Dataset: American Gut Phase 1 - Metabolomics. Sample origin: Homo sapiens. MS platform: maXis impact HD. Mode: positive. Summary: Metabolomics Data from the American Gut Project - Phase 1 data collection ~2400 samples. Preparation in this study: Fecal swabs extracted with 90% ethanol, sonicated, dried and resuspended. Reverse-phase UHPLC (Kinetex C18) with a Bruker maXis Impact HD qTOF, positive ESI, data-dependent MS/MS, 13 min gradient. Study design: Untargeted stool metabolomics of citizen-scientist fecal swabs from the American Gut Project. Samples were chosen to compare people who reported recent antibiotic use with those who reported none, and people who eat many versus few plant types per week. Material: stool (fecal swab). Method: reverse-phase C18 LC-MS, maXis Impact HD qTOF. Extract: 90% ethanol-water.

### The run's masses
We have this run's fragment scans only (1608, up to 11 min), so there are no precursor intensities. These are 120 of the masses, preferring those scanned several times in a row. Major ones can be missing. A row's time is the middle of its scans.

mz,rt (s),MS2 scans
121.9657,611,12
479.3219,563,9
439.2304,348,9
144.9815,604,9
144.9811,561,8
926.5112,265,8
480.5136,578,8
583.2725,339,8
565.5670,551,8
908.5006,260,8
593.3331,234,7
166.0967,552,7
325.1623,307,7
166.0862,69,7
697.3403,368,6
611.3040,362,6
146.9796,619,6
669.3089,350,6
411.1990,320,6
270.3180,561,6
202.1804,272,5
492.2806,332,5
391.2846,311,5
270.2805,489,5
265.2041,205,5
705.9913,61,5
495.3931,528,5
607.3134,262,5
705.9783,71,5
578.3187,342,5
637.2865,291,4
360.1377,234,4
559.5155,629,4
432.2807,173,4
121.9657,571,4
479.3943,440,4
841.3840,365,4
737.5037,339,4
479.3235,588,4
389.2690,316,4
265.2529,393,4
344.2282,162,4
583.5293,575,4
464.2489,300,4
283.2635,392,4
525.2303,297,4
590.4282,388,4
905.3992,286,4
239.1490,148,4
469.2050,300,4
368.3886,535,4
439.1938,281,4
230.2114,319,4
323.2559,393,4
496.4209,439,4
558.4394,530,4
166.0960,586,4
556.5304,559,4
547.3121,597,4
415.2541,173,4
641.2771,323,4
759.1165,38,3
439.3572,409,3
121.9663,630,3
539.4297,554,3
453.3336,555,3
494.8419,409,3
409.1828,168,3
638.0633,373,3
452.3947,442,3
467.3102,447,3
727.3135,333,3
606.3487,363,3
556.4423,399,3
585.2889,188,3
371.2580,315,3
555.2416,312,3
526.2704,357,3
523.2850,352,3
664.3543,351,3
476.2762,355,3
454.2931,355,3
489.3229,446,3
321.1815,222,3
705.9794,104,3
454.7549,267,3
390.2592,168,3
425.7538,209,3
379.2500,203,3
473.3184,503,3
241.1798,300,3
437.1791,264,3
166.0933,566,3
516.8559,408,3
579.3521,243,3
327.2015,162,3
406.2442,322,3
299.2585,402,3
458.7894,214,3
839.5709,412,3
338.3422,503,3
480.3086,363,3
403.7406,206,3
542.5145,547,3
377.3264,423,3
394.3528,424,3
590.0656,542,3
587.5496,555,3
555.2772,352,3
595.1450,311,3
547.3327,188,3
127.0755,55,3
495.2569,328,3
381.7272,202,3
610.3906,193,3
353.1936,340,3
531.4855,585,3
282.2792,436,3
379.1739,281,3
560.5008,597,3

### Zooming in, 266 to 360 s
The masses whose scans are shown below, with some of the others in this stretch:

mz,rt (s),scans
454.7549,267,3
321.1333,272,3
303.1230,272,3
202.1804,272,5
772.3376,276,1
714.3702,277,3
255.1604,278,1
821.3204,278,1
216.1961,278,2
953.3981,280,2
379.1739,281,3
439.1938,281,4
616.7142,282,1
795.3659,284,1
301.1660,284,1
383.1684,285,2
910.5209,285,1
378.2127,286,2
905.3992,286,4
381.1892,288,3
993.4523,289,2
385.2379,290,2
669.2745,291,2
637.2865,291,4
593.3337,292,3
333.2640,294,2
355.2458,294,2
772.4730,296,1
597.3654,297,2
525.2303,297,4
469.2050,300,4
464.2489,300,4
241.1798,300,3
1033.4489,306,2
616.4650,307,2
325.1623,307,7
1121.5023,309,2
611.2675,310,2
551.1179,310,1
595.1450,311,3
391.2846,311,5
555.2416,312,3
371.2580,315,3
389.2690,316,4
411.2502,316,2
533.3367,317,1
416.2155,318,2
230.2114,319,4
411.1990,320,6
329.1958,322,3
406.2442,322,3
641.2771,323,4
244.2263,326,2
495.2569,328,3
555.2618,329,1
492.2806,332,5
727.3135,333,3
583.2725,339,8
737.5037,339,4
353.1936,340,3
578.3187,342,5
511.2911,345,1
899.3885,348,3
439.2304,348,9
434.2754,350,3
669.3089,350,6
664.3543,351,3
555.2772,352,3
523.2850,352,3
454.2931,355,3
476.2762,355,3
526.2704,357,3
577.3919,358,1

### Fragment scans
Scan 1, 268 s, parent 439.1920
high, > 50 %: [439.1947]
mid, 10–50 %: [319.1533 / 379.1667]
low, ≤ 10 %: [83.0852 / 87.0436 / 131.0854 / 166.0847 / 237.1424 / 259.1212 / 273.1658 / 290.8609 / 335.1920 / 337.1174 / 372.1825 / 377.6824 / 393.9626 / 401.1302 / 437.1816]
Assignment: Best ion formula, uncertain: C20H32NaO9+. This scan alone may not settle the call.

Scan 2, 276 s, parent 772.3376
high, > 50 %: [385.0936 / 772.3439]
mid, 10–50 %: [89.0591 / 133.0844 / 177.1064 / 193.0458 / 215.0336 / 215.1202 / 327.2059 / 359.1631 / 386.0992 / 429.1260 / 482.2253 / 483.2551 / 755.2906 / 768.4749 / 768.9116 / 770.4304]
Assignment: Low-mass fragments fit 89.0591 C4H9O2+.

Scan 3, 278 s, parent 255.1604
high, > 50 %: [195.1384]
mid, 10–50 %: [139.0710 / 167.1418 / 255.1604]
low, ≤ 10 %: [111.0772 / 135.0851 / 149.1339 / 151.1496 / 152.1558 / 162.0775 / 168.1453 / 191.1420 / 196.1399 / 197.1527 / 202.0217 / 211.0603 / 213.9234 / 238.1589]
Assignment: C14H23O4+; most likely C14H22O4 as [M+H]+. No structure assigned. This scan alone may not settle the call.
Peaks: 255.1604 = precursor; 197.1527 = C12H21O2+ (loss of C2H2O2); 195.1384 = C12H19O2+ (loss of C2H4O2); 191.1420 = C13H19O+ (loss of CH2O2 + H2O); 167.1418 = C11H19O+ (loss of C3H4O3)

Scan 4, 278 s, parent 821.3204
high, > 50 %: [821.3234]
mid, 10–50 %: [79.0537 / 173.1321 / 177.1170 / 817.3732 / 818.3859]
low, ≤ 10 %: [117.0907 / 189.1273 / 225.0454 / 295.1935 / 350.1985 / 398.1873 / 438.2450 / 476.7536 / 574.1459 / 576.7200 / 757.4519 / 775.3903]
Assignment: Low-mass fragments fit 173.1321 C13H17+, 79.0537 C6H7+.

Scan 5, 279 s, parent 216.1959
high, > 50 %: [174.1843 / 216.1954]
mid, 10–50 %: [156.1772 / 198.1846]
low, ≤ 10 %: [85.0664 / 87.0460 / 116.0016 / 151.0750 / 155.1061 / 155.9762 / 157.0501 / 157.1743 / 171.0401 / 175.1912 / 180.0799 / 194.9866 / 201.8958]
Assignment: C12H26NO2+; most likely C12H25NO2 as [M+H]+. No structure assigned. This scan alone may not settle the call.
Possible structures for C12H25NO2 [M+H]+ (probability): CC(=O)NCCCCCCCCCCO (in silico) (0.13); CCCCCCCCN(CCO)C(C)=O (in silico) (0.04); other (0.83)
Peaks: 216.1954 = precursor; 198.1846 = C12H24NO+ (loss of H2O); 174.1843 = C10H24NO+ (loss of C2H2O)

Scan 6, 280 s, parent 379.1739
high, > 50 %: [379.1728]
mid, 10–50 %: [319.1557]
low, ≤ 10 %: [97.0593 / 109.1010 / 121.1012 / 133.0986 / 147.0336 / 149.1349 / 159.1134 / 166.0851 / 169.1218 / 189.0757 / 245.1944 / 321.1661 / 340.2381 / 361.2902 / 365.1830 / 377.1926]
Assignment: Composition C18H28NaO7+; not identified further. This scan alone may not settle the call.

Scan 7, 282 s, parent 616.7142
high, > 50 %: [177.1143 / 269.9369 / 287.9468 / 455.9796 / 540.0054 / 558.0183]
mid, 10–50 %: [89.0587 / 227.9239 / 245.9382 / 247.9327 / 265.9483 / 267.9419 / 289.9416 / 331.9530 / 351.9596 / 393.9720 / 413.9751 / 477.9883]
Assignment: Reads as inorganic or metal-containing ion. This scan alone may not settle the call.

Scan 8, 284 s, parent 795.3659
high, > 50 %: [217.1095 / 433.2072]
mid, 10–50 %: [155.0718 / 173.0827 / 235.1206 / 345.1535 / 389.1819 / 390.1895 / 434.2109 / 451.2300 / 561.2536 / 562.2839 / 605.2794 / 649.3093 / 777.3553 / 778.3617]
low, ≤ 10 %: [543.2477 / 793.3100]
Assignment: Mass differences fit H2O to 777.3553, C6H10O4 to 649.3093.

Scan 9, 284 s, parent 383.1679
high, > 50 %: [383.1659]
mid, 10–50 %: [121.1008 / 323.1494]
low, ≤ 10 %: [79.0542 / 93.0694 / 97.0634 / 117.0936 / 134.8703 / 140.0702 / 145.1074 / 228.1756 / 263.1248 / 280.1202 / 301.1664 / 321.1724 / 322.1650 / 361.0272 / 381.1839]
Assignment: Best ion formula, uncertain: C17H28NaO8+.

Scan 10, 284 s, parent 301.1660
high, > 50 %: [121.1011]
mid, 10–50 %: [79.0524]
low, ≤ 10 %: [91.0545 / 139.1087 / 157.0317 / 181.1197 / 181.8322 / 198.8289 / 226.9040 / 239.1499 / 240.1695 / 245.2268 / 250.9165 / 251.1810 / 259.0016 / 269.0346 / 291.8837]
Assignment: Best ion formula, uncertain: C15H25O6+. This scan alone may not settle the call.
Peaks: 121.1011 = C9H13+; 91.0545 = C7H7+

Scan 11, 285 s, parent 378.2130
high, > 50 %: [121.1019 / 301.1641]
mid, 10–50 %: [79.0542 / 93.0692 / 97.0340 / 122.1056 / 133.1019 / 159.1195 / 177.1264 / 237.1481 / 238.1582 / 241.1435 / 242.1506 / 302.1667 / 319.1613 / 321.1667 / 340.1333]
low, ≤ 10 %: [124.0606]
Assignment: Composition C17H32NO8+; not identified further. Likely class: Carboxylic acids and derivatives. This scan alone may not settle the call.
Peaks: 301.1641 = C15H25O6+ (loss of C2H7NO2); 241.1435 = C13H21O4+; 237.1481 = C14H21O3+; 177.1264 = C12H17O+; 121.1019 = C9H13+; 93.0692 = C7H9+; 79.0542 = C6H7+

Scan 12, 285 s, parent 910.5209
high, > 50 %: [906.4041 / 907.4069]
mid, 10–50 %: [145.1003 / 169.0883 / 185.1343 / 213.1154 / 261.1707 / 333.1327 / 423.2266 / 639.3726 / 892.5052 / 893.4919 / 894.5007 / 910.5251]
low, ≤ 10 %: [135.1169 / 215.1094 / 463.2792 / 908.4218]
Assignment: Mass differences fit NH3 to 893.4919, H2O to 892.5052. Low-mass fragments fit 145.1003 C11H13+, 135.1169 C10H15+.

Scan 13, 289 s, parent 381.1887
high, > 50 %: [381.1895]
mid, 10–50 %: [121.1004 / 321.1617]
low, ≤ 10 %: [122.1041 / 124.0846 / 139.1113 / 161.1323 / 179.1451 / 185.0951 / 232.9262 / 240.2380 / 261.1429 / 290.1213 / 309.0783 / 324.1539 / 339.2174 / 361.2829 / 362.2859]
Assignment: Best ion formula, uncertain: C18H30NaO7+. This scan alone may not settle the call.

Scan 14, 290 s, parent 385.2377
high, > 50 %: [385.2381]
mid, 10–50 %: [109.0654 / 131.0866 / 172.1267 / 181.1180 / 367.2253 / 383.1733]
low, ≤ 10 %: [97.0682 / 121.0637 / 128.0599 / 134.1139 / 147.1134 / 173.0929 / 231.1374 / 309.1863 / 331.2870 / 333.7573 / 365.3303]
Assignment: Best ion formula, uncertain: C24H33O4+.

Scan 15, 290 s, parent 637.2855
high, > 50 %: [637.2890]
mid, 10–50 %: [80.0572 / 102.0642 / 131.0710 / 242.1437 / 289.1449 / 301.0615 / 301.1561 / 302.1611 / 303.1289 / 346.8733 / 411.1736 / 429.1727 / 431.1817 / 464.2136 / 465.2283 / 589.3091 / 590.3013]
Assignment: Low-mass fragments fit 131.0710 C6H11O3+.

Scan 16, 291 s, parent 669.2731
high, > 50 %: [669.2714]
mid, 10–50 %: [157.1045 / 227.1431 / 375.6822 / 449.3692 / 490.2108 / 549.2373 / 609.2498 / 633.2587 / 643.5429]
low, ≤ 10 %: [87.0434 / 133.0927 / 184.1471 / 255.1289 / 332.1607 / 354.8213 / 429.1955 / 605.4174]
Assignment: Mass differences fit C2H4O2 to 609.2498. Low-mass fragments fit 87.0434 C4H7O2+.

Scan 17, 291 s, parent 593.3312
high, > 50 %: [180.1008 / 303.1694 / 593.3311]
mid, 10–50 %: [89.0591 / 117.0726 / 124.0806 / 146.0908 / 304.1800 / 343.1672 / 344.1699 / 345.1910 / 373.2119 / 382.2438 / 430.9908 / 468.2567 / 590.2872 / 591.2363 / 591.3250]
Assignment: C33H45N4O6+; most likely C33H44N4O6 as [M+H]+. No structure assigned.
Possible structures for C33H44N4O6 [M+H]+ (probability): Urobilinogen, CCC1=C(C)C(Cc2[nH]c(Cc3[nH]c(CC4NC(=O)C(C)=C4CC)c(C)c3CCC(=O)O)c(CCC(=O)O)c2C)NC1=O (0.49); CCC1=C(C)C(Cc2[nH]c(Cc3[nH]c(C=C4NC(=O)C(C)C4CC)c(C)c3CCC(=O)O)c(CCC(=O)O)c2C)NC1=O (0.03); CCC1=C(C)C(Cc2[nH]c(Cc3[nH]c(CC4NC(=O)C(CC)=C4C)c(C)c3CCC(=O)O)c(CCC(=O)O)c2C)NC1=O (0.03); other (0.45)
Peaks: 382.2438 = C20H34N2O5+•; 373.2119 = C21H29N2O4+; 345.1910 = C18H25N4O3+; 344.1699 = C14H24N4O6+•; 304.1800 = C20H22N3+; 303.1694 = C17H23N2O3+; 180.1008 = C10H14NO2+

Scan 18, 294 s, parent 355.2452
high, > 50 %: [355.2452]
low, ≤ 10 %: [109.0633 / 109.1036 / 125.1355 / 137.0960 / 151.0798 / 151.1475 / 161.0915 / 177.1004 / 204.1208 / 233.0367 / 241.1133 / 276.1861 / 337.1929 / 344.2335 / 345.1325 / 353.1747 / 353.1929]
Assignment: Best ion formula, uncertain: C18H36NaO5+. This ion alone may not settle the call.

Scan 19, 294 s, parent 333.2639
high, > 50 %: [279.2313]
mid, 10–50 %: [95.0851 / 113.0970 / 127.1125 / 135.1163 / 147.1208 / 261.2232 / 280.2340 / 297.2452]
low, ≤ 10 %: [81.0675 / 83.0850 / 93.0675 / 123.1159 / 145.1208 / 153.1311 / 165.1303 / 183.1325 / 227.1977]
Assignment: C18H37O5+; most likely C18H36O5 as [M+H]+. No structure assigned. This scan alone may not settle the call.
Peaks: 279.2313 = C18H31O2+ (loss of 3 H2O); 135.1163 = C10H15+; 123.1159 = C9H15+; 95.0851 = C7H11+; 83.0850 = C6H11+

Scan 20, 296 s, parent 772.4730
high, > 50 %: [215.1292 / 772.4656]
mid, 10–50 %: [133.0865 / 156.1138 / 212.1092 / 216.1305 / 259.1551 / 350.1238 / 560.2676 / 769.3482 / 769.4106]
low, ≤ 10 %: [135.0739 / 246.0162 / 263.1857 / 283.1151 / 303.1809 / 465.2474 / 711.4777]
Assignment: No confident match or formula.

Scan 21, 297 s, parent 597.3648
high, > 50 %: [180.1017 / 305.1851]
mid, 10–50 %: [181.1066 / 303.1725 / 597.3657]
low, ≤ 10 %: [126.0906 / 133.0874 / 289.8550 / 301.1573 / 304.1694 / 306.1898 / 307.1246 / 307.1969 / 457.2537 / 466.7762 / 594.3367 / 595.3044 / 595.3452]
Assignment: [M+H]+ of C33H48N4O6, probably Stercobilinogen, CCC1C(=O)NC(Cc2[nH]c(Cc3[nH]c(CC4NC(=O)C(C)C4CC)c(C)c3CCC(=O)O)c(CCC(=O)O)c2C)C1C.
Possible structures for C33H48N4O6 [M+H]+ (probability): Stercobilinogen, CCC1C(=O)NC(Cc2[nH]c(Cc3[nH]c(CC4NC(=O)C(C)C4CC)c(C)c3CCC(=O)O)c(CCC(=O)O)c2C)C1C (0.70); other (0.30)
Peaks: 597.3657 = precursor; 305.1851 = C17H25N2O3+; 180.1017 = C10H14NO2+; 126.0906 = C7H12NO+

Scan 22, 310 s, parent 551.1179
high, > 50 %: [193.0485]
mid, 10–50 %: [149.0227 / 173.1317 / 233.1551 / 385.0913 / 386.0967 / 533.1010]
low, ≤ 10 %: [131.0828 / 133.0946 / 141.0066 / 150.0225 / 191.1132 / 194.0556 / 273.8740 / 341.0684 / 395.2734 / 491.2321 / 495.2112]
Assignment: Best ion formula, uncertain: C28H23O12+.
Possible structures for C28H22O12 [M+H]+ (probability): O=C(O)c1ccc(C(=O)OCCOC(=O)c2ccc(C(=O)OCCOC(=O)c3ccc(C(=O)O)cc3)cc2)cc1 (0.37); COC(=O)c1cc(OC(=O)c2ccc(C(=O)Oc3cc(C(=O)OC)cc(C(=O)OC)c3)cc2)cc(C(=O)OC)c1 (0.03); other (0.60)
Peaks: 385.0913 = C20H17O8+; 193.0485 = C10H9O4+; 149.0227 = C8H5O3+

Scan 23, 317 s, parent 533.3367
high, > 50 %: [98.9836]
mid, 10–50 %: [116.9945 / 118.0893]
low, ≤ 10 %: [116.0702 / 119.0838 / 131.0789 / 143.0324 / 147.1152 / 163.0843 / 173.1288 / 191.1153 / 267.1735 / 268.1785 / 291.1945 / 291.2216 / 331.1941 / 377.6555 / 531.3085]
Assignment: Composition C24H55O8P2+; not identified further.
Peaks: 267.1735 = C19H23O+; 98.9836 = H4O4P+

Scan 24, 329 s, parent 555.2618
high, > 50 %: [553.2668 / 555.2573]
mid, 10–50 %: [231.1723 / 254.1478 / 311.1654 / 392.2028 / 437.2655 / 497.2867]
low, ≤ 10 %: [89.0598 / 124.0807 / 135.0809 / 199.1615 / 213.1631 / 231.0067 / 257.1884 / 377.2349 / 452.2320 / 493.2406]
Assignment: Low-mass fragments fit 135.0809 C9H11O+, 89.0598 C4H9O2+.

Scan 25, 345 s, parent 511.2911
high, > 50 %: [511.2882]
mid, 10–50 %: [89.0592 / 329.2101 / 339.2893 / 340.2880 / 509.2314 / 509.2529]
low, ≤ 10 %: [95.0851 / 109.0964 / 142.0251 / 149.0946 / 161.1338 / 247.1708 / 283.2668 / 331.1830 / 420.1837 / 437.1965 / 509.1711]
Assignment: Low-mass fragments fit 95.0851 C7H11+, 89.0592 C4H9O2+.

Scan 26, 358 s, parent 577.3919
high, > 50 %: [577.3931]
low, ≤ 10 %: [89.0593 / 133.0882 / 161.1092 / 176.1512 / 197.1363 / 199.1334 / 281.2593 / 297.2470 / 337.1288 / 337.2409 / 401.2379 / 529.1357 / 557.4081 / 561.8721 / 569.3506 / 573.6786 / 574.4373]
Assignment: Best ion formula, uncertain: C28H58NaO10+. This ion alone may not settle the call.

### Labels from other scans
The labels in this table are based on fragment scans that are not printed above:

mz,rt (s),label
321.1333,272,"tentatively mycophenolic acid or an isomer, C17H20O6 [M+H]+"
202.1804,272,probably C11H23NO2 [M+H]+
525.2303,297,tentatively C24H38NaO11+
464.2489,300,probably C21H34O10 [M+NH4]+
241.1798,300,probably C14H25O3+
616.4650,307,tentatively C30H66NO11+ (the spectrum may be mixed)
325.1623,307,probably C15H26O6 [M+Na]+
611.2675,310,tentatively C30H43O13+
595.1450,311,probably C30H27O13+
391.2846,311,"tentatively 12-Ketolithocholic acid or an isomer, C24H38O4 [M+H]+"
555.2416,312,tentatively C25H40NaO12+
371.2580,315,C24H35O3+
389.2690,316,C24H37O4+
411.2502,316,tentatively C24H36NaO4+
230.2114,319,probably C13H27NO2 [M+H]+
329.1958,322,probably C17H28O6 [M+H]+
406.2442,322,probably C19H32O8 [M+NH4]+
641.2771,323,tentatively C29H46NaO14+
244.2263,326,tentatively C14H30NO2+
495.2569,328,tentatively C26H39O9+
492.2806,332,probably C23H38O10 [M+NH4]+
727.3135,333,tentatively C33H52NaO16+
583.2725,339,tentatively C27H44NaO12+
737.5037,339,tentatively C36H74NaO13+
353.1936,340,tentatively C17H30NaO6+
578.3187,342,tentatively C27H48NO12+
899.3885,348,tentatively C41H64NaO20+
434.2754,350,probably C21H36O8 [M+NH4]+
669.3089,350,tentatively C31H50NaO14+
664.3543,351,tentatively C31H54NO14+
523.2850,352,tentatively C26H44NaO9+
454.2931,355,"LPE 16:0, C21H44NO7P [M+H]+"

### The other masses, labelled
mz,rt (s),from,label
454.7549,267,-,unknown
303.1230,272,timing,probably [M+H-H2O]+ of the molecule that gives 321.1333 (tentatively mycophenolic acid or an isomer)
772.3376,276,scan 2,unknown
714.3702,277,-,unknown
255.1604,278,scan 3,probably C14H22O4 [M+H]+
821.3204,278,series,"likely an ethoxylated polymer, one of a series 44.026 Da apart in neutral mass"
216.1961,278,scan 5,probably C12H25NO2 [M+H]+
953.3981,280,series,"likely an ethoxylated polymer, one of a series 44.026 Da apart in neutral mass"
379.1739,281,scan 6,probably C18H28NaO7+
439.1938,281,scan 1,tentatively C20H32NaO9+
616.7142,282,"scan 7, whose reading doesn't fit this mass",unknown
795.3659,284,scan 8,unknown
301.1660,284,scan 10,tentatively C15H25O6+
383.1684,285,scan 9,tentatively C17H28NaO8+
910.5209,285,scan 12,unknown
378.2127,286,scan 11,probably C17H32NO8+
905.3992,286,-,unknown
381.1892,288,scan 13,tentatively C18H30NaO7+
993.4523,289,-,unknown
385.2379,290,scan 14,tentatively C24H33O4+
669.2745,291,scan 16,unknown
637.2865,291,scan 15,unknown
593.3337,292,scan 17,probably C33H44N4O6 [M+H]+
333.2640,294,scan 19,probably C18H36O5 [M+H]+
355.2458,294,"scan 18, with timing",probably [M+Na]+ of the molecule that gives 333.2640 (C18H36O5)
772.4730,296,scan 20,unknown
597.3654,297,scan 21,"likely Stercobilinogen, C33H48N4O6 [M+H]+"
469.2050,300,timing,probably [M+Na]+ of the molecule that gives 464.2489 (C21H34O10)
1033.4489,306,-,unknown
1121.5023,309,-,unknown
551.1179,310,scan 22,tentatively C28H23O12+
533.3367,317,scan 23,C24H55O8P2+
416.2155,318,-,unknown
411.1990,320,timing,probably [M+Na]+ of the molecule that gives 406.2442 (C19H32O8)
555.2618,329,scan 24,unknown
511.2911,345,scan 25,unknown
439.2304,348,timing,probably [M+Na]+ of the molecule that gives 434.2754 (C21H36O8)
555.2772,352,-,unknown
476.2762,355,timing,probably [M+Na]+ of the molecule that gives 454.2931 (LPE 16:0)
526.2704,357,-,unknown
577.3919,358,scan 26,tentatively C28H58NaO10+

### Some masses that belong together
- At 272 s, 2 masses probably come from one molecule, tentatively mycophenolic acid or an isomer (C17H20O6): 321.1333 [M+H]+ and 303.1230 [M+H-H2O]+.
- At 294 s, 2 masses probably come from one molecule, C18H36O5: 333.2640 [M+H]+ and 355.2458 [M+Na]+.
- At 300 s, 2 masses probably come from one molecule, C21H34O10: 464.2489 [M+NH4]+ and 469.2050 [M+Na]+.
- At 322 s, 2 masses probably come from one molecule, C19H32O8: 406.2442 [M+NH4]+ and 411.1990 [M+Na]+.
- At 350 s, 2 masses probably come from one molecule, C21H36O8: 434.2754 [M+NH4]+ and 439.2304 [M+Na]+.
- At 355 s, 2 masses probably come from one molecule, LPE 16:0 (C21H44NO7P): 454.2931 [M+H]+ and 476.2762 [M+Na]+.